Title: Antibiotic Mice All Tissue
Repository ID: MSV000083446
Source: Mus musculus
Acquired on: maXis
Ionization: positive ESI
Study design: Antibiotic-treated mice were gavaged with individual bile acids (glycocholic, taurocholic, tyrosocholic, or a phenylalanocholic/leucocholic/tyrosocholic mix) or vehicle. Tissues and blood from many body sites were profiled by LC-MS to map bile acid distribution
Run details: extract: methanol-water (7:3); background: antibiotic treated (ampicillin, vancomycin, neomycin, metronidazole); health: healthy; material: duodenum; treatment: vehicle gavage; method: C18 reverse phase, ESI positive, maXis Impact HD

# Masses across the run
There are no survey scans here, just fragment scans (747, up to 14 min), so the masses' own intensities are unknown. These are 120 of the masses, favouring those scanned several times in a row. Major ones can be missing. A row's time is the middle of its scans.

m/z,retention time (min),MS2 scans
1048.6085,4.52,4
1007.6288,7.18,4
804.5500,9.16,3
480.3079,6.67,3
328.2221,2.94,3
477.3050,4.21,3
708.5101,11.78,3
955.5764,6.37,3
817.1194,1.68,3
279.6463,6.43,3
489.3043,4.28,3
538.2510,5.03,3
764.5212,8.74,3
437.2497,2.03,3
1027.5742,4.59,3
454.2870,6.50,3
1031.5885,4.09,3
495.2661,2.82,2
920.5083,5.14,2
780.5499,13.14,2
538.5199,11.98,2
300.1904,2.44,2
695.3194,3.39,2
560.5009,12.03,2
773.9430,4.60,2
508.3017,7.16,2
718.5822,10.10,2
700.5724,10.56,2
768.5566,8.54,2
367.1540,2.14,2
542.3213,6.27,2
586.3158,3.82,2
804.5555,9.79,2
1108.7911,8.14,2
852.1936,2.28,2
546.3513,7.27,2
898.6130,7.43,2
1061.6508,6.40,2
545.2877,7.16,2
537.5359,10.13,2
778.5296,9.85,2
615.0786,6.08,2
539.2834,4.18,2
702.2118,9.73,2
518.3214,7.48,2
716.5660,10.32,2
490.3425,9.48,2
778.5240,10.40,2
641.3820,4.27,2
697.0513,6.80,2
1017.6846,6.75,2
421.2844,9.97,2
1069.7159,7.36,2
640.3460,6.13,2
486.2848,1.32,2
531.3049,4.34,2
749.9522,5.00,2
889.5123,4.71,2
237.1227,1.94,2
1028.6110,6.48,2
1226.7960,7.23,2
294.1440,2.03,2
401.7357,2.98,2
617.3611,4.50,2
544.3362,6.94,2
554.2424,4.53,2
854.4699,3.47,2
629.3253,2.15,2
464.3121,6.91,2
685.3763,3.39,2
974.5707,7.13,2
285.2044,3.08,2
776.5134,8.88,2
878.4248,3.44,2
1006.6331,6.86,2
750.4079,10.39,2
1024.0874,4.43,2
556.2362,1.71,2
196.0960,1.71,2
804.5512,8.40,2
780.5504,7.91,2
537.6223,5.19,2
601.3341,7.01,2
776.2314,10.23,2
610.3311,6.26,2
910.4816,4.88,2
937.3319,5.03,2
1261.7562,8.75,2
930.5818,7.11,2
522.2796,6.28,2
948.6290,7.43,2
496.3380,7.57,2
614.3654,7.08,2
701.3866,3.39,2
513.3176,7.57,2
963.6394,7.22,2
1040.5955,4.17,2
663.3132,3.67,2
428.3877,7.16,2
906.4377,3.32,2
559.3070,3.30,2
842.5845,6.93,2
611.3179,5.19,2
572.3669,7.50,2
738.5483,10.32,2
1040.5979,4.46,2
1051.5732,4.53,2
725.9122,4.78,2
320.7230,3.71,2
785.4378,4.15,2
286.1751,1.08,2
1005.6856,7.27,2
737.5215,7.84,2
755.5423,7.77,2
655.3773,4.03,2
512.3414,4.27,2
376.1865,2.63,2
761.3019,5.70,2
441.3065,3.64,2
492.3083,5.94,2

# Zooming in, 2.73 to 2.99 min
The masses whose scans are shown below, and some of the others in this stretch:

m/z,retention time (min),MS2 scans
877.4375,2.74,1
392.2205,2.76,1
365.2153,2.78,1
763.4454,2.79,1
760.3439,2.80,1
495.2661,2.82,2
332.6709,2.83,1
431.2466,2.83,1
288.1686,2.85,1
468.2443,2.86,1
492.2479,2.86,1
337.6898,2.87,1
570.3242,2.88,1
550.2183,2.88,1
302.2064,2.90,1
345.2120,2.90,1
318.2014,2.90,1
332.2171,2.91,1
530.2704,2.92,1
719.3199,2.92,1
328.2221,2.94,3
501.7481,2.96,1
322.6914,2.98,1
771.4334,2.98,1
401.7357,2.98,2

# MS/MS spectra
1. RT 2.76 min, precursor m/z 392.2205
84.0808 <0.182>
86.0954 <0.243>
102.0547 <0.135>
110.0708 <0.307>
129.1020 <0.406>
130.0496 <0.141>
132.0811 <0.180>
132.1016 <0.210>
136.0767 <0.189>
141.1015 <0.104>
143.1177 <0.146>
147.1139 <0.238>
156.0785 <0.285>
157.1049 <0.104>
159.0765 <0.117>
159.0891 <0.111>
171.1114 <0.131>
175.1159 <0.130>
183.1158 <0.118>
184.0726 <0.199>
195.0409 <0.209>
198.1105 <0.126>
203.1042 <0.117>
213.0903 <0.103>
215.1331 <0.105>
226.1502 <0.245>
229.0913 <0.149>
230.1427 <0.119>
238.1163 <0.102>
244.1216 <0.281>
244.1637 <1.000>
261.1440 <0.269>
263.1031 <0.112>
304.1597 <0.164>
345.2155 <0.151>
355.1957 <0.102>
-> Low-mass fragments fit 143.1177 C7H15N2O+, 132.0811 C9H10N+, 130.0496 C5H8NO3+, 129.1020 C6H13N2O+, 102.0547 C4H8NO2+, 86.0954 C5H12N+, 84.0808 C5H10N+. Ranked ion formulas (unconfirmed): C17H34N3O5S+, score 0.10.

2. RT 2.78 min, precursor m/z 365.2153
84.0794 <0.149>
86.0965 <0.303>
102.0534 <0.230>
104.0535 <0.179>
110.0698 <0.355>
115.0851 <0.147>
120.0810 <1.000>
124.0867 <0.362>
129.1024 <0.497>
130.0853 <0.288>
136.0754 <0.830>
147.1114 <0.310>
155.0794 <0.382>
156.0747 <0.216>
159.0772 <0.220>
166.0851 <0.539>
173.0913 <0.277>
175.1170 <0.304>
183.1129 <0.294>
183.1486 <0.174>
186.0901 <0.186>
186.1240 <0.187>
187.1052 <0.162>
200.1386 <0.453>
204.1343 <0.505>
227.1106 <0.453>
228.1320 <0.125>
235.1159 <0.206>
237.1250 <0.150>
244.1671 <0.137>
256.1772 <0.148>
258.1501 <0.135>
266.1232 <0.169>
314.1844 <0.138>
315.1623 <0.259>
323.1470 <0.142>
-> Low-mass fragments fit 173.0913 C7H13N2O3+, 147.1114 C6H15N2O2+, 129.1024 C6H13N2O+, 120.0810 C8H10N+, 86.0965 C5H12N+.

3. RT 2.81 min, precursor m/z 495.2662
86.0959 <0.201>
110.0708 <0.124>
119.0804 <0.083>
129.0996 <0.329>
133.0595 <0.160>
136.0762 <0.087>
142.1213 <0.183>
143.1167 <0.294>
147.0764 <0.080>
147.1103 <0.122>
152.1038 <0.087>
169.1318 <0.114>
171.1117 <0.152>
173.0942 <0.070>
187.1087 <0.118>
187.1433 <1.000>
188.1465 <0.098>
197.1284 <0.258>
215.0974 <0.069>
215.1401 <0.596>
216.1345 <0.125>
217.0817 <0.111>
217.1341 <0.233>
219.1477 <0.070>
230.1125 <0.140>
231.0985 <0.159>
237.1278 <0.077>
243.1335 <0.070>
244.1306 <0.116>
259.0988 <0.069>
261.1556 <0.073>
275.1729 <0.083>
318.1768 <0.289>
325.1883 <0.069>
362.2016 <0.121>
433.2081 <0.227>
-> Low-mass fragments fit 119.0804 C4H11N2O2+, 86.0959 C5H12N+.

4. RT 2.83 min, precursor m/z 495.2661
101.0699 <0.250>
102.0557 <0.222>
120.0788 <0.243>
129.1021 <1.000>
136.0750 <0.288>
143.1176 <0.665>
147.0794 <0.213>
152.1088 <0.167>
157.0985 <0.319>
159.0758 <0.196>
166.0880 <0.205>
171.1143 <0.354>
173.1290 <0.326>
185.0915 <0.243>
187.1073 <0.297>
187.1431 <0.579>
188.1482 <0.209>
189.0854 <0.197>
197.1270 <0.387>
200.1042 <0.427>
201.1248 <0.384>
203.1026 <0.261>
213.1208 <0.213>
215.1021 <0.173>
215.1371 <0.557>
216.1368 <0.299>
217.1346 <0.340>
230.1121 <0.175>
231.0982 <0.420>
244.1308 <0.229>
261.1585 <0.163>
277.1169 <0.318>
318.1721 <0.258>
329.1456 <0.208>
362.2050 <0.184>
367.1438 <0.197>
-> Low-mass fragments fit 159.0758 C6H11N2O3+, 143.1176 C7H15N2O+, 129.1021 C6H13N2O+, 101.0699 C4H9N2O+.

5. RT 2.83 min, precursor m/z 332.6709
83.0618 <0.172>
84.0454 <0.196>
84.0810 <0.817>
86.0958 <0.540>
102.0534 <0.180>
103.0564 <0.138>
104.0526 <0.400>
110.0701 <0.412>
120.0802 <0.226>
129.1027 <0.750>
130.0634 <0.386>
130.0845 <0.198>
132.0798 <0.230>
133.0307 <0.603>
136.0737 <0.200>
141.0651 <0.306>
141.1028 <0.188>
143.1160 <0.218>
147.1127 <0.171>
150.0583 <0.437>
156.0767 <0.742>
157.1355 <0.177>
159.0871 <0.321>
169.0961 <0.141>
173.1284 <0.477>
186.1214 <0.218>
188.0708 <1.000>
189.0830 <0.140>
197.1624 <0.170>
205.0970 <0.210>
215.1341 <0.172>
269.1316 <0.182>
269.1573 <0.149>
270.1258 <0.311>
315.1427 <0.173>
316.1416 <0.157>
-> Low-mass fragments fit 132.0798 C9H10N+, 129.1027 C6H13N2O+, 120.0802 C8H10N+, 110.0701 C5H8N3+, 86.0958 C5H12N+, 84.0810 C5H10N+.

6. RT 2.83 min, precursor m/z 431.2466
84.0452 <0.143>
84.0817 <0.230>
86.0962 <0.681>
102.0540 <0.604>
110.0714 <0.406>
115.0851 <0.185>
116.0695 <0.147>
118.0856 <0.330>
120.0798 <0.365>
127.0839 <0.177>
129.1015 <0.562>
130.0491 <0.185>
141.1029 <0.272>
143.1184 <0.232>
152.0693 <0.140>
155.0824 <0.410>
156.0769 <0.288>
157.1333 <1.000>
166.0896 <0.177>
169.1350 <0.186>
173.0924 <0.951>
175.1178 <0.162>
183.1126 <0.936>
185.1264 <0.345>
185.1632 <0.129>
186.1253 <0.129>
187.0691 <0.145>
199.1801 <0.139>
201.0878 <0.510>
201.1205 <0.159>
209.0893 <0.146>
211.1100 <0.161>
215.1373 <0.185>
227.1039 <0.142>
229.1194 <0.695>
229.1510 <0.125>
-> Low-mass fragments fit 157.1333 C8H17N2O+, 130.0491 C5H8NO3+, 120.0798 C8H10N+, 118.0856 C5H12NO2+, 116.0695 C5H10NO2+, 115.0851 C5H11N2O+, 102.0540 C4H8NO2+, 86.0962 C5H12N+.

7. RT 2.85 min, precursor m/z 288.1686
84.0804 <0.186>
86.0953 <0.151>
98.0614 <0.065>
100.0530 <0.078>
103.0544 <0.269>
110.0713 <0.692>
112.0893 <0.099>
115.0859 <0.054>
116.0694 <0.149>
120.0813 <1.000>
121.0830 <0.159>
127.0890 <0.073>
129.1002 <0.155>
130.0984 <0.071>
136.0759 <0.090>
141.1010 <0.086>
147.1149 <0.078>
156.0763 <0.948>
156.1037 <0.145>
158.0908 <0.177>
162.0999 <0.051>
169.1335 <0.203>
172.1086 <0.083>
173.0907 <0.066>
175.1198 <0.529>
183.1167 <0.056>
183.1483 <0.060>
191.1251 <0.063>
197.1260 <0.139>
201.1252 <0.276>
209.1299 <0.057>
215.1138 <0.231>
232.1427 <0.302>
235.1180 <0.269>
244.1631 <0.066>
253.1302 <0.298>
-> Mass differences fit H2O + NH3 to 253.1302. Low-mass fragments fit 169.1335 C9H17N2O+, 136.0759 C8H10NO+, 120.0813 C8H10N+, 116.0694 C5H10NO2+, 115.0859 C5H11N2O+, 103.0544 C8H7+, 86.0953 C5H12N+, 84.0804 C5H10N+.

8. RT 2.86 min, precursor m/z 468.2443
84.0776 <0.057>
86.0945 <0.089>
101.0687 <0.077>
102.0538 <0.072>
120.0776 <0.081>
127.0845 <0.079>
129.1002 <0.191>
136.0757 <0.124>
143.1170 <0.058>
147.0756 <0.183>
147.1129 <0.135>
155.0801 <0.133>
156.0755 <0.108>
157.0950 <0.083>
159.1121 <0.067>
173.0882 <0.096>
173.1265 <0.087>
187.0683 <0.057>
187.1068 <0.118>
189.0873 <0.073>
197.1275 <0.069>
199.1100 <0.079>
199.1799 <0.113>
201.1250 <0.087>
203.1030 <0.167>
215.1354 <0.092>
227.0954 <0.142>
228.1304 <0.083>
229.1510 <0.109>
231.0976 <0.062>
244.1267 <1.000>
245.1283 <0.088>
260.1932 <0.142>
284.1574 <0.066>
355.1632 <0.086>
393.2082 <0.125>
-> Low-mass fragments fit 156.0755 C6H10N3O2+, 147.0756 C5H11N2O3+, 136.0757 C8H10NO+, 102.0538 C4H8NO2+.

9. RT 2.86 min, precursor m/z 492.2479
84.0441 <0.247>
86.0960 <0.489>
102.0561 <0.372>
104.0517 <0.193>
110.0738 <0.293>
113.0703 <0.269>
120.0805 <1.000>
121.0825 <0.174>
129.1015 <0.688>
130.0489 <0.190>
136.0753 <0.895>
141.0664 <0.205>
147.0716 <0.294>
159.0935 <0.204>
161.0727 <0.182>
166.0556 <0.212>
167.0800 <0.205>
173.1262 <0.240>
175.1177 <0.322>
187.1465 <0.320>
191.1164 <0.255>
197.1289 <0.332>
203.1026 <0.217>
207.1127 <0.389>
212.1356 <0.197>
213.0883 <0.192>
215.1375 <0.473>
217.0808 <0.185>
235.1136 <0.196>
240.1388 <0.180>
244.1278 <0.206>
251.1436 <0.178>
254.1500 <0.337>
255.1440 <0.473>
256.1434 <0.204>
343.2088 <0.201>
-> Low-mass fragments fit 130.0489 C5H8NO3+, 120.0805 C8H10N+, 113.0703 C5H9N2O+, 86.0960 C5H12N+, 84.0441 C4H6NO+.

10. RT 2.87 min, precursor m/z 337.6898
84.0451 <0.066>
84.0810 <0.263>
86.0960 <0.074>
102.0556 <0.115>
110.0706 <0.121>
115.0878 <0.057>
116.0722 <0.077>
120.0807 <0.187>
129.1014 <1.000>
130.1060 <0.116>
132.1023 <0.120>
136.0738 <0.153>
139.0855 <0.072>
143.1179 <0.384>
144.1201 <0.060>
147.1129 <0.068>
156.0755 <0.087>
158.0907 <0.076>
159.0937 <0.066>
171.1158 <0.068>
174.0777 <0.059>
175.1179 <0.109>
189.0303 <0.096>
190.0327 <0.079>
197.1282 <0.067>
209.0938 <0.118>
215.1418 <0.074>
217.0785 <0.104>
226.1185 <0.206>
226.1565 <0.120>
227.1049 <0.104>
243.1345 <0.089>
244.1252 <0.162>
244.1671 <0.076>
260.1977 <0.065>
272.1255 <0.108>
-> Low-mass fragments fit 132.1023 C6H14NO2+, 120.0807 C8H10N+, 86.0960 C5H12N+, 84.0810 C5H10N+, 84.0451 C4H6NO+.

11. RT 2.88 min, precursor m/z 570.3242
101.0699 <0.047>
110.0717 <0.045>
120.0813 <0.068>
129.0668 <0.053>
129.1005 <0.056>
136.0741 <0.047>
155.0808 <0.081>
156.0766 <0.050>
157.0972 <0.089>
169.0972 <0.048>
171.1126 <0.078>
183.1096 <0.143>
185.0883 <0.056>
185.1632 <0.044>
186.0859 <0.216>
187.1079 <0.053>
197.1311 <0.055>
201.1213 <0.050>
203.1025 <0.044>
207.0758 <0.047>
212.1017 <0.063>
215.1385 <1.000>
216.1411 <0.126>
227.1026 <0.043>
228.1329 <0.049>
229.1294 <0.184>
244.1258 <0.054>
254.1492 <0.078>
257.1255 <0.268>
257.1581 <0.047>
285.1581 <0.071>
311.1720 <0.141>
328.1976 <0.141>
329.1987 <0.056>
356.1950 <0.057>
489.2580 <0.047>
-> C25H44N7O8+; most likely C25H43N7O8 as [M+H]+. No structure assigned. (p = 0.71).
Peak assignments:
328.1976 C14H26N5O4+
285.1581 C17H21N2O2+
254.1492 C12H20N3O3+
244.1258 C5H18N5O6+
229.1294 C9H17N4O3+
228.1329 C10H18N3O3+
215.1385 C10H19N2O3+
212.1017 C9H14N3O3+
207.0758 C10H11N2O3+
197.1311 C15H17+
187.1079 C8H15N2O3+
186.0859 C7H12N3O3+
185.1632 C10H21N2O+
183.1096 C7H13N5O+•
171.1126 C8H15N2O2+
169.0972 C8H13N2O2+
157.0972 C7H13N2O2+
156.0766 C6H10N3O2+
155.0808 C7H11N2O2+
120.0813 C8H10N+
110.0717 C5H8N3+
101.0699 C4H9N2O+

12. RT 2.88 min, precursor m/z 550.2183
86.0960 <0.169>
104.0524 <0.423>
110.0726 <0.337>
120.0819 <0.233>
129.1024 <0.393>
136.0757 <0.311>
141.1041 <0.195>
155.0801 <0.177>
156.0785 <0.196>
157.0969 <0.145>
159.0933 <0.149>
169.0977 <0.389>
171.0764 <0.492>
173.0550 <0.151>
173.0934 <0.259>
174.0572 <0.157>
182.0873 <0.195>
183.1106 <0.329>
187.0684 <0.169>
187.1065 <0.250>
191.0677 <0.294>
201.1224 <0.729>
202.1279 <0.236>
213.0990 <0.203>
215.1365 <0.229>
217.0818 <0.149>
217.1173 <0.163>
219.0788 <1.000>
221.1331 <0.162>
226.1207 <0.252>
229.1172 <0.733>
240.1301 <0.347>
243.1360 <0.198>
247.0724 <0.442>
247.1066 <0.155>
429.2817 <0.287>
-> Low-mass fragments fit 136.0757 C8H10NO+, 129.1024 C6H13N2O+, 86.0960 C5H12N+.

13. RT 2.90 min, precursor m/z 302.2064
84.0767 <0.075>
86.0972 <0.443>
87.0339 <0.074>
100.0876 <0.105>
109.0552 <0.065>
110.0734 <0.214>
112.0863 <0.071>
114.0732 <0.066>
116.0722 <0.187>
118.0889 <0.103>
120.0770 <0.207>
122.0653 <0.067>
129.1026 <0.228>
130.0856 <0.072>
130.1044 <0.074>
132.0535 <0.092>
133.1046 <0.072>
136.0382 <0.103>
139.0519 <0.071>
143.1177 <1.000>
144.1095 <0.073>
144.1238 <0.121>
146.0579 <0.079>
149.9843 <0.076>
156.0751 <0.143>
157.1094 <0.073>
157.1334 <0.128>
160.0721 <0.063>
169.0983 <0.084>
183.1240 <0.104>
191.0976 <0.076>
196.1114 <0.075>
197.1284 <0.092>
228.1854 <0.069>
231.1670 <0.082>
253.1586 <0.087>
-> C14H28N3O4+; most likely C14H27N3O4 as [M+H]+. No structure assigned. This scan alone may not settle the call. (p = 0.73).
Structure candidates for C14H27N3O4 [M+H]+, most likely first:
Leu-Ala-Val, CC(C)CC(N)C(=O)NC(C)C(=O)NC(C(=O)O)C(C)C, p=27%
Ile-Ala-Val, CCC(C)C(N)C(=O)NC(C)C(=O)NC(C(=O)O)C(C)C, p=8%
Ala-Ile-Val, CCC(C)C(NC(=O)C(C)N)C(=O)NC(C(=O)O)C(C)C, p=5%
none of these, p=60%
Peak assignments:
197.1284 C10H17N2O2+
157.1334 C8H17N2O+
143.1177 C7H15N2O+
136.0382 C7H6NO2+
130.0856 C6H12NO2+
129.1026 C6H13N2O+
120.0770 C3H10N3O2+
112.0863 C5H10N3+

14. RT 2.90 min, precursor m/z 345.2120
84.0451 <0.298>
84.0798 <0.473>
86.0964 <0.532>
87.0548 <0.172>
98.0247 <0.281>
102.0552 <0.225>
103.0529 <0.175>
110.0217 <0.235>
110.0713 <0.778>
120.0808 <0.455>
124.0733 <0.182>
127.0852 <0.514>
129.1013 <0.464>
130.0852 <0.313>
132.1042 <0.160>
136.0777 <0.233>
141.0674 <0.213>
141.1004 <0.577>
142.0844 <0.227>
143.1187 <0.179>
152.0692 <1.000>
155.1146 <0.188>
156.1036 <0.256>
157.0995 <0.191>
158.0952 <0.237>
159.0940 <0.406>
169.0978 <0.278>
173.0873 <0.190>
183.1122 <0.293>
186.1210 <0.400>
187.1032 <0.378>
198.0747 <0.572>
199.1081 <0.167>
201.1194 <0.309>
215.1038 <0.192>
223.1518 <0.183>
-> C15H29N4O5+; most likely C15H28N4O5 as [M+H]+. No structure assigned. This scan alone may not settle the call. (p = 0.93).
Structure candidates for C15H28N4O5 [M+H]+, most likely first:
Asn-Val-Leu, CC(C)CC(NC(=O)C(NC(=O)C(N)CC(N)=O)C(C)C)C(=O)O, p=17%
Asn-Val-Ile, CCC(C)C(NC(=O)C(NC(=O)C(N)CC(N)=O)C(C)C)C(=O)O, p=5%
none of these, p=78%
Peak assignments:
215.1038 C12H13N3O+•
199.1081 C9H15N2O3+
198.0747 C9H12NO4+
183.1122 C9H15N2O2+
158.0952 C11H12N+
157.0995 C12H13+
152.0692 C8H10NO2+
130.0852 C6H12NO2+
129.1013 C6H13N2O+
127.0852 C6H11N2O+
124.0733 C5H8N4+•
120.0808 C8H10N+
110.0713 C5H8N3+
103.0529 C8H7+
102.0552 C4H8NO2+
87.0548 C3H7N2O+
86.0964 C5H12N+
84.0798 C5H10N+
84.0451 C4H6NO+

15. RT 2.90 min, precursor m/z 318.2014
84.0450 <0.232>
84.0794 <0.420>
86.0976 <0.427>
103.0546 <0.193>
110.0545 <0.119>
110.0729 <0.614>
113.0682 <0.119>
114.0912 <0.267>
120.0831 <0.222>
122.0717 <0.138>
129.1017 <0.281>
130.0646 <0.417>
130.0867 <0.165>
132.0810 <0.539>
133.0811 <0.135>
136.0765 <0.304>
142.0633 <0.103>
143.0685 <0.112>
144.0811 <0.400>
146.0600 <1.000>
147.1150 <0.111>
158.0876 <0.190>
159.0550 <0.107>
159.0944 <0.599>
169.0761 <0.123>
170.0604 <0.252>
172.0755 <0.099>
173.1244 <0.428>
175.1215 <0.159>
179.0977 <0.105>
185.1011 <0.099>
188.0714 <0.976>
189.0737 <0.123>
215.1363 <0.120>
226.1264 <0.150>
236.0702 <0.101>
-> C14H28N3O5+; most likely C14H27N3O5 as [M+H]+. No structure assigned. This scan alone may not settle the call. (p = 0.89).
Peak assignments:
175.1215 C11H15N2+
172.0755 C11H10NO+
170.0604 C11H8NO+
169.0761 C11H9N2+
159.0550 C9H7N2O+
146.0600 C9H8NO+
144.0811 C10H10N+
132.0810 C9H10N+
130.0867 C6H12NO2+
130.0646 C9H8N+
129.1017 C6H13N2O+
122.0717 C6H8N3+
114.0912 C6H12NO+
103.0546 C8H7+
84.0450 C4H6NO+

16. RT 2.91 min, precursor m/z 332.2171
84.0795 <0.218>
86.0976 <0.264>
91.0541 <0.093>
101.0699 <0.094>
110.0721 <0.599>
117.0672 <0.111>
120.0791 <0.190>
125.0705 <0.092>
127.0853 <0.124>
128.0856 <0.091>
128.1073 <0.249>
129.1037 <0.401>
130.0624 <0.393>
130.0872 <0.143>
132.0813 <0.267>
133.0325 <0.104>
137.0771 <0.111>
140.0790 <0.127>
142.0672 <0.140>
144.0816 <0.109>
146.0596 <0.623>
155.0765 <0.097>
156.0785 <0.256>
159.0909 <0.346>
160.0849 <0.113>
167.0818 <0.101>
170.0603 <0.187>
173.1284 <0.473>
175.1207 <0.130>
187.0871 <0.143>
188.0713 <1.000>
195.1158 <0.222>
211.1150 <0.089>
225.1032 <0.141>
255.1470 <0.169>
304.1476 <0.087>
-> Composition C15H30N3O5+; not identified further. This scan alone may not settle the call. (p = 0.98).
Peak assignments:
255.1470 C13H21NO4+•
173.1284 C8H17N2O2+
170.0603 C11H8NO+
167.0818 C8H11N2O2+
159.0909 C10H11N2+
146.0596 C9H8NO+
132.0813 C9H10N+
128.1073 C7H14NO+
127.0853 C6H11N2O+
125.0705 C6H9N2O+
101.0699 C4H9N2O+
91.0541 C7H7+
84.0795 C5H10N+

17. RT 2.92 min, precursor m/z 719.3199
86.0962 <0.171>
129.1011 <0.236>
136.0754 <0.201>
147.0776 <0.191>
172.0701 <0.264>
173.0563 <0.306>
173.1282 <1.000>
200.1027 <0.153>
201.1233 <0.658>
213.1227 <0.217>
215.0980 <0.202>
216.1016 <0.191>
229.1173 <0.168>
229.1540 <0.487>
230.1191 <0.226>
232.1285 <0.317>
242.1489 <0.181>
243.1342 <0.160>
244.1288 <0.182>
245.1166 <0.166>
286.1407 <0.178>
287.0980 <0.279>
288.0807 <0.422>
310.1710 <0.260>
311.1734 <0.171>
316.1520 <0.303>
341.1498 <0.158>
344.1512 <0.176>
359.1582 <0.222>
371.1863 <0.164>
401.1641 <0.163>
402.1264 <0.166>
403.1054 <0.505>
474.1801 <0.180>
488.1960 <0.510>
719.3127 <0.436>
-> Low-mass fragments fit 172.0701 C6H10N3O3+, 86.0962 C5H12N+. Ranked ion formulas (unconfirmed): C28H47N8O14+, score 0.13.

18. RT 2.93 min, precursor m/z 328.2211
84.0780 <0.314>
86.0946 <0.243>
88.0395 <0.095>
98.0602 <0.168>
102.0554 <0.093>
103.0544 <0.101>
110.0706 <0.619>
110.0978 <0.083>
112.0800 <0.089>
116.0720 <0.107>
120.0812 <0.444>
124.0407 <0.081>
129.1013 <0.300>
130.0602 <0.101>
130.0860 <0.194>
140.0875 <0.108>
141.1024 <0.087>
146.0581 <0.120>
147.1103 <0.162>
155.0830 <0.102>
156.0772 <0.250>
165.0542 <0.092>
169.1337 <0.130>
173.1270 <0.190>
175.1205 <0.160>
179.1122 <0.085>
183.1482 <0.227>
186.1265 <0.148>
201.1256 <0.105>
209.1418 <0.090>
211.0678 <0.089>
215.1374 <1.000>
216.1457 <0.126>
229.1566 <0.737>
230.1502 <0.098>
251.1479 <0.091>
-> C16H30N3O4+; most likely C16H29N3O4 as [M+H]+. No structure assigned. This scan alone may not settle the call. (p = 0.84).
Structure candidates for C16H29N3O4 [M+H]+, most likely first:
Leu-Pro-Val, CC(C)CC(N)C(=O)N1CCCC1C(=O)NC(C(=O)O)C(C)C, p=22%
Ile-Pro-Val, CCC(C)C(N)C(=O)N1CCCC1C(=O)NC(C(=O)O)C(C)C, p=18%
none of these, p=60%
Peak assignments:
229.1566 C14H19N3+•
215.1374 C10H19N2O3+
201.1256 C14H17O+
186.1265 C13H16N+
183.1482 C10H19N2O+
173.1270 C8H17N2O2+
169.1337 C9H17N2O+
165.0542 C9H9O3+
141.1024 C7H13N2O+
130.0860 C6H12NO2+
130.0602 C4H8N3O2+
129.1013 C6H13N2O+
120.0812 C8H10N+
110.0706 C5H8N3+
103.0544 C8H7+
102.0554 C4H8NO2+
98.0602 C5H8NO+
88.0395 C3H6NO2+

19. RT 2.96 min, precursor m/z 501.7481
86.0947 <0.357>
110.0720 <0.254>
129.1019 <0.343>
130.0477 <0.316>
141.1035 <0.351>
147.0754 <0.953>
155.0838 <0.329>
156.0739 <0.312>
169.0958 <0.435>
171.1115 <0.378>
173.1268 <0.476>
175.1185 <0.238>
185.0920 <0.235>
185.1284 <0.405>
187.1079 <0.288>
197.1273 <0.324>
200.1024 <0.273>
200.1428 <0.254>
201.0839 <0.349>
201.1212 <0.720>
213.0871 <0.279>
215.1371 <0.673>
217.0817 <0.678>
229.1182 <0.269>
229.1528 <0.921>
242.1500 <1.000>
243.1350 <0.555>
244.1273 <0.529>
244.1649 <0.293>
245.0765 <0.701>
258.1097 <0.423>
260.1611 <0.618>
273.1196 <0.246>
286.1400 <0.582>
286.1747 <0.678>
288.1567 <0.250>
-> Low-mass fragments fit 147.0754 C5H11N2O3+.

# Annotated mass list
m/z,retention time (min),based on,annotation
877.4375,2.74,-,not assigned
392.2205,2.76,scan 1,not assigned
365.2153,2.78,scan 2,not assigned
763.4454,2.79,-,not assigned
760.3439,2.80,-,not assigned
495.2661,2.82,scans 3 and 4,not assigned
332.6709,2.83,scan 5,not assigned
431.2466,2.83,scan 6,not assigned
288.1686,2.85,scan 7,not assigned
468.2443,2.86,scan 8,not assigned
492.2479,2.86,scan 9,not assigned
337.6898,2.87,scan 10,not assigned
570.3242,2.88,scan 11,probably C25H43N7O8 [M+H]+
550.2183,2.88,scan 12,not assigned
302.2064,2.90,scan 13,probably C14H27N3O4 [M+H]+
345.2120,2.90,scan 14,probably C15H28N4O5 [M+H]+
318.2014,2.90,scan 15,probably C14H27N3O5 [M+H]+
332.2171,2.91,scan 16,probably C15H30N3O5+
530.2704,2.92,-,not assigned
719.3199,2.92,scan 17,not assigned
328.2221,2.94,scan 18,probably C16H29N3O4 [M+H]+
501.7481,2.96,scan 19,not assigned
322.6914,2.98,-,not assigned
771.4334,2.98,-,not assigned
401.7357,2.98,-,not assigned